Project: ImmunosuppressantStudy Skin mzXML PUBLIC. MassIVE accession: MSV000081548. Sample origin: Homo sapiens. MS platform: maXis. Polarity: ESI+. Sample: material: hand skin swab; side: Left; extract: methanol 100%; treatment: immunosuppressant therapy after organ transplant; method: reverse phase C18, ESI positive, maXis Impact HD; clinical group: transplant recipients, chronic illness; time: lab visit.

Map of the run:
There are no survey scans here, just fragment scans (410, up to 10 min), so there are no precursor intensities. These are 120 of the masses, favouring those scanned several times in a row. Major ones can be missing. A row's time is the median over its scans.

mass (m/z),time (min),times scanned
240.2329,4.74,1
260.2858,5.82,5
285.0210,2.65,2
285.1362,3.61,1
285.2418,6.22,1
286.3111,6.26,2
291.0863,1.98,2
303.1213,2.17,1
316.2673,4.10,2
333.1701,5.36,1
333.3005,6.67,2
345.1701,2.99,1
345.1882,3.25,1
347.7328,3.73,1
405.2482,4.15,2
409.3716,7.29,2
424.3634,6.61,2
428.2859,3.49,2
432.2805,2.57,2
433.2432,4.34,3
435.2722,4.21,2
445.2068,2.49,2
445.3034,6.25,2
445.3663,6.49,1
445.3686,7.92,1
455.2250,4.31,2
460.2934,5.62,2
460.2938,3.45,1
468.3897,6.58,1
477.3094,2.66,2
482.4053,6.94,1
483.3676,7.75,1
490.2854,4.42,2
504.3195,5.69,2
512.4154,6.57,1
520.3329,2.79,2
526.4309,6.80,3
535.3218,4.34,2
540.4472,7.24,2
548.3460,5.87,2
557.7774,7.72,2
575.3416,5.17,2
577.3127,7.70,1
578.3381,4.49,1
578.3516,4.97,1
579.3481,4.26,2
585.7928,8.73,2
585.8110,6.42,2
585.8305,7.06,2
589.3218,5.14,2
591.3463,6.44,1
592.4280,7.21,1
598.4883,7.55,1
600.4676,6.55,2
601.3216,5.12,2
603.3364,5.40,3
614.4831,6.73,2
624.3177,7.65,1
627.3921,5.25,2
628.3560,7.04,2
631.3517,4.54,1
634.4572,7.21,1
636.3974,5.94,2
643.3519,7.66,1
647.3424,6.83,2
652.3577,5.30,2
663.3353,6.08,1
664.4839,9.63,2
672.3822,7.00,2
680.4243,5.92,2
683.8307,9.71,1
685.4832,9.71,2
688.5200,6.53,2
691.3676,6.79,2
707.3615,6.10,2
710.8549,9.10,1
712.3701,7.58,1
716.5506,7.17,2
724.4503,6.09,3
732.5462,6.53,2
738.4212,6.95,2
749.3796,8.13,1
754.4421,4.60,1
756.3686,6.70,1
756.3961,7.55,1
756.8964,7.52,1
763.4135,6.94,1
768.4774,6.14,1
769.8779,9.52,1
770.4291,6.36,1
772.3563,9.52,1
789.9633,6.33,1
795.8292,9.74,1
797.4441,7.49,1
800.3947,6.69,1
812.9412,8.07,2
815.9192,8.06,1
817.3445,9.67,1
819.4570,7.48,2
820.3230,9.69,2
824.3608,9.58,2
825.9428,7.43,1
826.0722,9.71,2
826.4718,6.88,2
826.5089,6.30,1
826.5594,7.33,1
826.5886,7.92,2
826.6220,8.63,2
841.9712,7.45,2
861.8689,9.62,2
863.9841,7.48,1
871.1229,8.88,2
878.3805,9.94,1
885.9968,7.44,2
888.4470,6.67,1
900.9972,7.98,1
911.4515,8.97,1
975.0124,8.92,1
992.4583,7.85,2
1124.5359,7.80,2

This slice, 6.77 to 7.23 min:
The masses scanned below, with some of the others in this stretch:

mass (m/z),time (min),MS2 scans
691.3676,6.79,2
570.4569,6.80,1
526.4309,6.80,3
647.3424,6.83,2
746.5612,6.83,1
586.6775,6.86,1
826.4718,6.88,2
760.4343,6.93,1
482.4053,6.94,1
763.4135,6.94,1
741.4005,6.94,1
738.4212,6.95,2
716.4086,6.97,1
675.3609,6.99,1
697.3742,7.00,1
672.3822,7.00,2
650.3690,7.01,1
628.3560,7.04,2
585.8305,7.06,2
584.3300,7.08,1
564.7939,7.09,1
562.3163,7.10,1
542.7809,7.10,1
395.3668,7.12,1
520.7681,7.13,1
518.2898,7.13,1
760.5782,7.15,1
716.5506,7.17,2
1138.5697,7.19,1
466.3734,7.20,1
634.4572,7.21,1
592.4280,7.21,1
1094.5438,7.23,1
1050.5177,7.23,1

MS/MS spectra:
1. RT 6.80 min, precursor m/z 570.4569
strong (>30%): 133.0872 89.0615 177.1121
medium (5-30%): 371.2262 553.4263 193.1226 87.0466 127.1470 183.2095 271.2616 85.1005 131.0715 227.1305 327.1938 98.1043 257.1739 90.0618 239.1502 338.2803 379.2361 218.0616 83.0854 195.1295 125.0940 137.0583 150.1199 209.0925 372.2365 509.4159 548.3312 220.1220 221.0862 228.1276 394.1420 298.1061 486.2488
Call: Ion formula probably C29H64NO9+. This scan alone may not settle the call.

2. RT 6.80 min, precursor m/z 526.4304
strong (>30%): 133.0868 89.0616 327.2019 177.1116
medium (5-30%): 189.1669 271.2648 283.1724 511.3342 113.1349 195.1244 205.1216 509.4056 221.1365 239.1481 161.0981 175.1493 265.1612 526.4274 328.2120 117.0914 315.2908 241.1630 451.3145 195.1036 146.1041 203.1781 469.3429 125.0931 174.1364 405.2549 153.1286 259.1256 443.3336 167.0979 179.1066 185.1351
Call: Ion formula probably C27H60NO8+. Class: Organooxygen compounds.
Fragment ions:
- 117.0914 C6H13O2+
- 175.1493 C13H19+
- 179.1066 C11H15O2+
- 195.1244 C11H17NO2+•
- 205.1216 C13H17O2+
- 239.1481 C10H23O6+
- 271.2648 C17H35O2+
- 327.2019 C14H31O8+
- 509.4056 C27H57O8+ (loss of NH3)
- 526.4274 C27H60NO8+ precursor

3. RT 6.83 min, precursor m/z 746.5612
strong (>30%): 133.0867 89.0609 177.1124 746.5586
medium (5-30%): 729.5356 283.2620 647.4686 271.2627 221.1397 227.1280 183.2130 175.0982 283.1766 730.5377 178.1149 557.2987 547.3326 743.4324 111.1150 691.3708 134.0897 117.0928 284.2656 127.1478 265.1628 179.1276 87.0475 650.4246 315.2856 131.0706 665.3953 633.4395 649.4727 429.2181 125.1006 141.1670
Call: Ion C37H80NO13+, likely [M+NH4]+ of C37H76O13; structure open. Class: Organooxygen compounds.
Structure candidates for C37H76O13 [M+NH4]+, most likely first:
- CCCCCCCCCCCCCOCCOCCOCCOCCOCCOCCOCCOCCOCCOCCOCCOCCO, p=0.28
- CC(C)CCCCCCCCCCOCCOCCOCCOCCOCCOCCOCCOCCOCCOCCOCCOCCO, p=0.13
- not listed, p=0.59
Fragment ions:
- 127.1478 C9H19+
- 131.0706 C6H11O3+
- 175.0982 C11H13NO+•
- 179.1276 C8H19O4+
- 227.1280 C12H19O4+
- 271.2627 C17H35O2+
- 283.1766 C12H27O7+
- 283.2620 C18H35O2+
- 547.3326 C24H51O13+
- 729.5356 C37H77O13+ (loss of NH3)
- 746.5586 C37H80NO13+ precursor

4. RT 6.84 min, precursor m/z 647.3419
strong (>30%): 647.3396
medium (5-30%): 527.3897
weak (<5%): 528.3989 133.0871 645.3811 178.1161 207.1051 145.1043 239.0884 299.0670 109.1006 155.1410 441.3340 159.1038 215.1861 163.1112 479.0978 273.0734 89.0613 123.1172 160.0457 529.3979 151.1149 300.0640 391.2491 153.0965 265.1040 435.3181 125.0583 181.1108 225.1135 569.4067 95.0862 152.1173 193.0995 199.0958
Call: Fragments with one fitting formula: 123.1172 C9H15+, 109.1006 C8H13+, 95.0862 C7H11+. No formula scored well. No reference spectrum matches.

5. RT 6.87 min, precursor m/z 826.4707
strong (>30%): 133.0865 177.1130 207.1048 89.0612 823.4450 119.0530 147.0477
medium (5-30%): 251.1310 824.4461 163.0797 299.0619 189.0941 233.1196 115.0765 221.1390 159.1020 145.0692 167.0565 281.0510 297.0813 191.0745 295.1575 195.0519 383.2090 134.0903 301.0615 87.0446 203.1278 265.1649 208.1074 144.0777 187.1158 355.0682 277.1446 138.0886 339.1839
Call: Fragments with one fitting formula: 159.1020 C8H15O3+, 87.0446 C4H7O2+. No formula scored well. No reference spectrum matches.

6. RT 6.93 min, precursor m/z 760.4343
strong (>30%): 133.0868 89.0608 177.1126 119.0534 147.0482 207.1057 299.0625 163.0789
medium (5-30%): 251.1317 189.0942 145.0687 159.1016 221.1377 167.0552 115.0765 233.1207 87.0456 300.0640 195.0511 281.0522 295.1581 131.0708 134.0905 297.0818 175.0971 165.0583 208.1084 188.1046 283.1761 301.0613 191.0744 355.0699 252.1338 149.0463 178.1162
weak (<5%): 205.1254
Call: Fragments with one fitting formula: 131.0708 C6H11O3+, 89.0608 C4H9O2+. No formula scored well. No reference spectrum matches.

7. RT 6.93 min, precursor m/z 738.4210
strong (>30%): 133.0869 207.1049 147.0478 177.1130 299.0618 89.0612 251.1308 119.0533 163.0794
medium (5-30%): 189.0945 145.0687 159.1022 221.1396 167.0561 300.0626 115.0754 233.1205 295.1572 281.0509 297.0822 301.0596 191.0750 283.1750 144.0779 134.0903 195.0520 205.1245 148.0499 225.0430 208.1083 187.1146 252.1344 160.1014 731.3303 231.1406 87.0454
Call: Fragments with one fitting formula: 159.1022 C8H15O3+. No formula scored well. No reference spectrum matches.

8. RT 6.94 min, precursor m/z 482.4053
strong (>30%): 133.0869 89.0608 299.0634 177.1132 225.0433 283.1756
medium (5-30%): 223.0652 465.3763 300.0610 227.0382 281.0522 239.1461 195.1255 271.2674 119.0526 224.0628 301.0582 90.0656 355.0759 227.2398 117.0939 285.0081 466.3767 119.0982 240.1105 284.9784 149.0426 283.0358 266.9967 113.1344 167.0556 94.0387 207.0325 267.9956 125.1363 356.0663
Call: Fragments with one fitting formula: 89.0608 C4H9O2+. No formula scored well. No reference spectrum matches.

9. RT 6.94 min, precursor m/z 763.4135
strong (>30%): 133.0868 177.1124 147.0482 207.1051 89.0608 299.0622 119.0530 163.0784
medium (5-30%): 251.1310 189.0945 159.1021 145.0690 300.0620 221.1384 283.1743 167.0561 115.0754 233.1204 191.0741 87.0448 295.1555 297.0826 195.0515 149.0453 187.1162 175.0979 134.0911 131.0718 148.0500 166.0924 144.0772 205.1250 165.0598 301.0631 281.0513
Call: Fragments with one fitting formula: 159.1021 C8H15O3+, 89.0608 C4H9O2+, 87.0448 C4H7O2+. No formula scored well. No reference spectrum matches.

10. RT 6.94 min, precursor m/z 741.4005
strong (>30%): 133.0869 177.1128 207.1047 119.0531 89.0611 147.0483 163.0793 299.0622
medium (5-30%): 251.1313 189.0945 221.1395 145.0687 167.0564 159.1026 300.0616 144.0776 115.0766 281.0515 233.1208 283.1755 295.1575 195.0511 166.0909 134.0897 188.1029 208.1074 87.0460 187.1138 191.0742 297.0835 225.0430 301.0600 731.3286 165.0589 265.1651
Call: Fragments with one fitting formula: 159.1026 C8H15O3+. No formula scored well. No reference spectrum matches.

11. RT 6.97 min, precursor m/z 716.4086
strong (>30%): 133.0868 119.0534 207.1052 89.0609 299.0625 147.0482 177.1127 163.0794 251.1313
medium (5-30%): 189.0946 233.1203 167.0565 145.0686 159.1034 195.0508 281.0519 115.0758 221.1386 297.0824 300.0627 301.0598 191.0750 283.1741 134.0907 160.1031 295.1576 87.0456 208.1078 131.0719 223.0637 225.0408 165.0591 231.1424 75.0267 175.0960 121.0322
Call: Fragments with one fitting formula: 115.0758 C6H11O2+. No formula scored well. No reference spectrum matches.

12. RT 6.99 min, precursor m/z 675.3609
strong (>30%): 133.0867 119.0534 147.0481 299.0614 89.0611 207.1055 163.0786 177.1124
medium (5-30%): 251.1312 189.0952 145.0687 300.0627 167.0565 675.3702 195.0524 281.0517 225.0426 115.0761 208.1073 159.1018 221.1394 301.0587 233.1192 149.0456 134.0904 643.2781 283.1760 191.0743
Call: Fragments with one fitting formula: 115.0761 C6H11O2+. No formula scored well. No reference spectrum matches.

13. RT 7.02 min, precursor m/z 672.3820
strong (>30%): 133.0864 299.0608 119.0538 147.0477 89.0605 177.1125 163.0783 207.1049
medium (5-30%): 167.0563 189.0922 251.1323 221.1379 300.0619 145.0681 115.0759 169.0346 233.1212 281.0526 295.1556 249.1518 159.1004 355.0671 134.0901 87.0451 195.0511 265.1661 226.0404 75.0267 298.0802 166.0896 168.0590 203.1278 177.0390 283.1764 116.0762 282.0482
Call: Fragments with one fitting formula: 115.0759 C6H11O2+, 89.0605 C4H9O2+, 87.0451 C4H7O2+. No formula scored well. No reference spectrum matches.

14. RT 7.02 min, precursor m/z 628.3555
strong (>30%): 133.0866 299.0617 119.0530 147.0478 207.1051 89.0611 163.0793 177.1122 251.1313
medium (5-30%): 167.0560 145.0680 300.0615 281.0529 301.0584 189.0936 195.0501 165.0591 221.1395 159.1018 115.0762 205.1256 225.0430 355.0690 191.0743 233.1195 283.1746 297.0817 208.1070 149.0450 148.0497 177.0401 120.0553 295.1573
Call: Fragments with one fitting formula: 115.0762 C6H11O2+. No formula scored well. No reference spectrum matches.

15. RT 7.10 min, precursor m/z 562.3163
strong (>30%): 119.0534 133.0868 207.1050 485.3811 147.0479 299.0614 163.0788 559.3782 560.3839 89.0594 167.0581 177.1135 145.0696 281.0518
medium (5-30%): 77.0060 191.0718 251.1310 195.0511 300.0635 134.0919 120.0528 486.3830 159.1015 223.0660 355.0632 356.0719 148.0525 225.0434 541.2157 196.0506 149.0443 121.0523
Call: Fragments with one fitting formula: 89.0594 C4H9O2+. No formula scored well. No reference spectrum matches.

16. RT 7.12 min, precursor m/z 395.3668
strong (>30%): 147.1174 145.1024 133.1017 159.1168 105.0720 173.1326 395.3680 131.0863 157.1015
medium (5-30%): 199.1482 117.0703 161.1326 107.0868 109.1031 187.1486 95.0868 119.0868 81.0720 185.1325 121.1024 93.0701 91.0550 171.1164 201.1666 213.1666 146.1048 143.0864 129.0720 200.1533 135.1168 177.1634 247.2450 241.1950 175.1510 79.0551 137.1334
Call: Ion formula probably C29H47+. Class: Steroids and steroid derivatives.
Structure candidates, most likely first:
- Ikshusterol, CCC(CCC(C)C1CCC2C3C(O)C=C4CC(O)CCC4(C)C3CCC12C)C(C)C as [M+H-2H2O]+, p=0.19
- Stigmast-4-ene-3,6-diol, CCC(CCC(C)C1CCC2C3CC(O)C4=CC(O)CCC4(C)C3CCC12C)C(C)C as [M+H-2H2O]+, p=0.04
- CCC(CCC(C)C1CCC2C3C=CC4=CC=CCC4(C)C3CCC12C)C(C)C as [M+H]+, p=0.04
- not listed, p=0.73
Fragment ions:
- 79.0551 C6H7+
- 91.0550 C7H7+
- 93.0701 C7H9+
- 117.0703 C9H9+
- 131.0863 C10H11+
- 135.1168 C10H15+
- 137.1334 C10H17+
- 143.0864 C11H11+
- 147.1174 C11H15+
- 157.1015 C12H13+
- 159.1168 C12H15+
- 161.1326 C12H17+
- 171.1164 C13H15+
- 173.1326 C13H17+
- 177.1634 C13H21+
- 185.1325 C14H17+
- 187.1486 C14H19+
- 199.1482 C15H19+
- 241.1950 C18H25+
- 395.3680 C29H47+ precursor

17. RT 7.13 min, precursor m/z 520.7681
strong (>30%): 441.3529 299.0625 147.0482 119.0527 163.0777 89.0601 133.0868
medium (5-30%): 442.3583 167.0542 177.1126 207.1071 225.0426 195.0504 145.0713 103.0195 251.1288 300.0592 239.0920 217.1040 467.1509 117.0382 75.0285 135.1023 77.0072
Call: Fragments with one fitting formula: 135.1023 C6H15O3+, 89.0601 C4H9O2+. No formula scored well. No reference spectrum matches.

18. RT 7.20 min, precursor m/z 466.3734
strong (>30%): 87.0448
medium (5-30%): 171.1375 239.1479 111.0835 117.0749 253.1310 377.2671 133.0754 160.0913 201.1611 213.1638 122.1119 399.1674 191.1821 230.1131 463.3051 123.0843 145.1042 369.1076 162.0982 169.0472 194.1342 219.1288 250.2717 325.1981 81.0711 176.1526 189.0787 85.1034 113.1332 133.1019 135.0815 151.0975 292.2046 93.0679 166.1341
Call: Fragments with one fitting formula: 135.0815 C9H11O+, 113.1332 C8H17+, 87.0448 C4H7O2+. Formula candidates: C24H52NO7+, score 0.13. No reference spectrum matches.

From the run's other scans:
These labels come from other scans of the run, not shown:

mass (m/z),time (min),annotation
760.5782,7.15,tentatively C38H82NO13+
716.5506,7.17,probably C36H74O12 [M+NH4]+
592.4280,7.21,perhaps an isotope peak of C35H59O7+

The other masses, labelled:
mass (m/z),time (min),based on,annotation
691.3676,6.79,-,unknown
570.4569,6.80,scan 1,tentatively C29H64NO9+
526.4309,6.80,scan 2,tentatively C27H60NO8+
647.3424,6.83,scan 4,unknown
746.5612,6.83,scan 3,probably C37H76O13 [M+NH4]+
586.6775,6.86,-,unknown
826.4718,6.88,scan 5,unknown
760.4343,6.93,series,"probably a PEG-type polymer or detergent, in a series 44.026 Da apart in neutral mass"
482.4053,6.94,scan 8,unknown
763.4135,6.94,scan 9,unknown
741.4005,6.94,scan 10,unknown
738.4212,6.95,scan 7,unknown
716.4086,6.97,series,"probably a PEG-type polymer or detergent, in a series 44.026 Da apart in neutral mass"
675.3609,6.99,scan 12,unknown
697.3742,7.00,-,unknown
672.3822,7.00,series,"probably a PEG-type polymer or detergent, in a series 44.026 Da apart in neutral mass"
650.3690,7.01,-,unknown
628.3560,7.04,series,"probably a PEG-type polymer or detergent, in a series 44.026 Da apart in neutral mass"
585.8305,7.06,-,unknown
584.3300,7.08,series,"probably a PEG-type polymer or detergent, in a series 44.026 Da apart in neutral mass"
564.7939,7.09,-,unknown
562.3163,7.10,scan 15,unknown
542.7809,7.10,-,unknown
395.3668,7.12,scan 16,tentatively C29H47+
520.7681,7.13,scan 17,unknown
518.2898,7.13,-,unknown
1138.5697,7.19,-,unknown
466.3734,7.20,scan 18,unknown
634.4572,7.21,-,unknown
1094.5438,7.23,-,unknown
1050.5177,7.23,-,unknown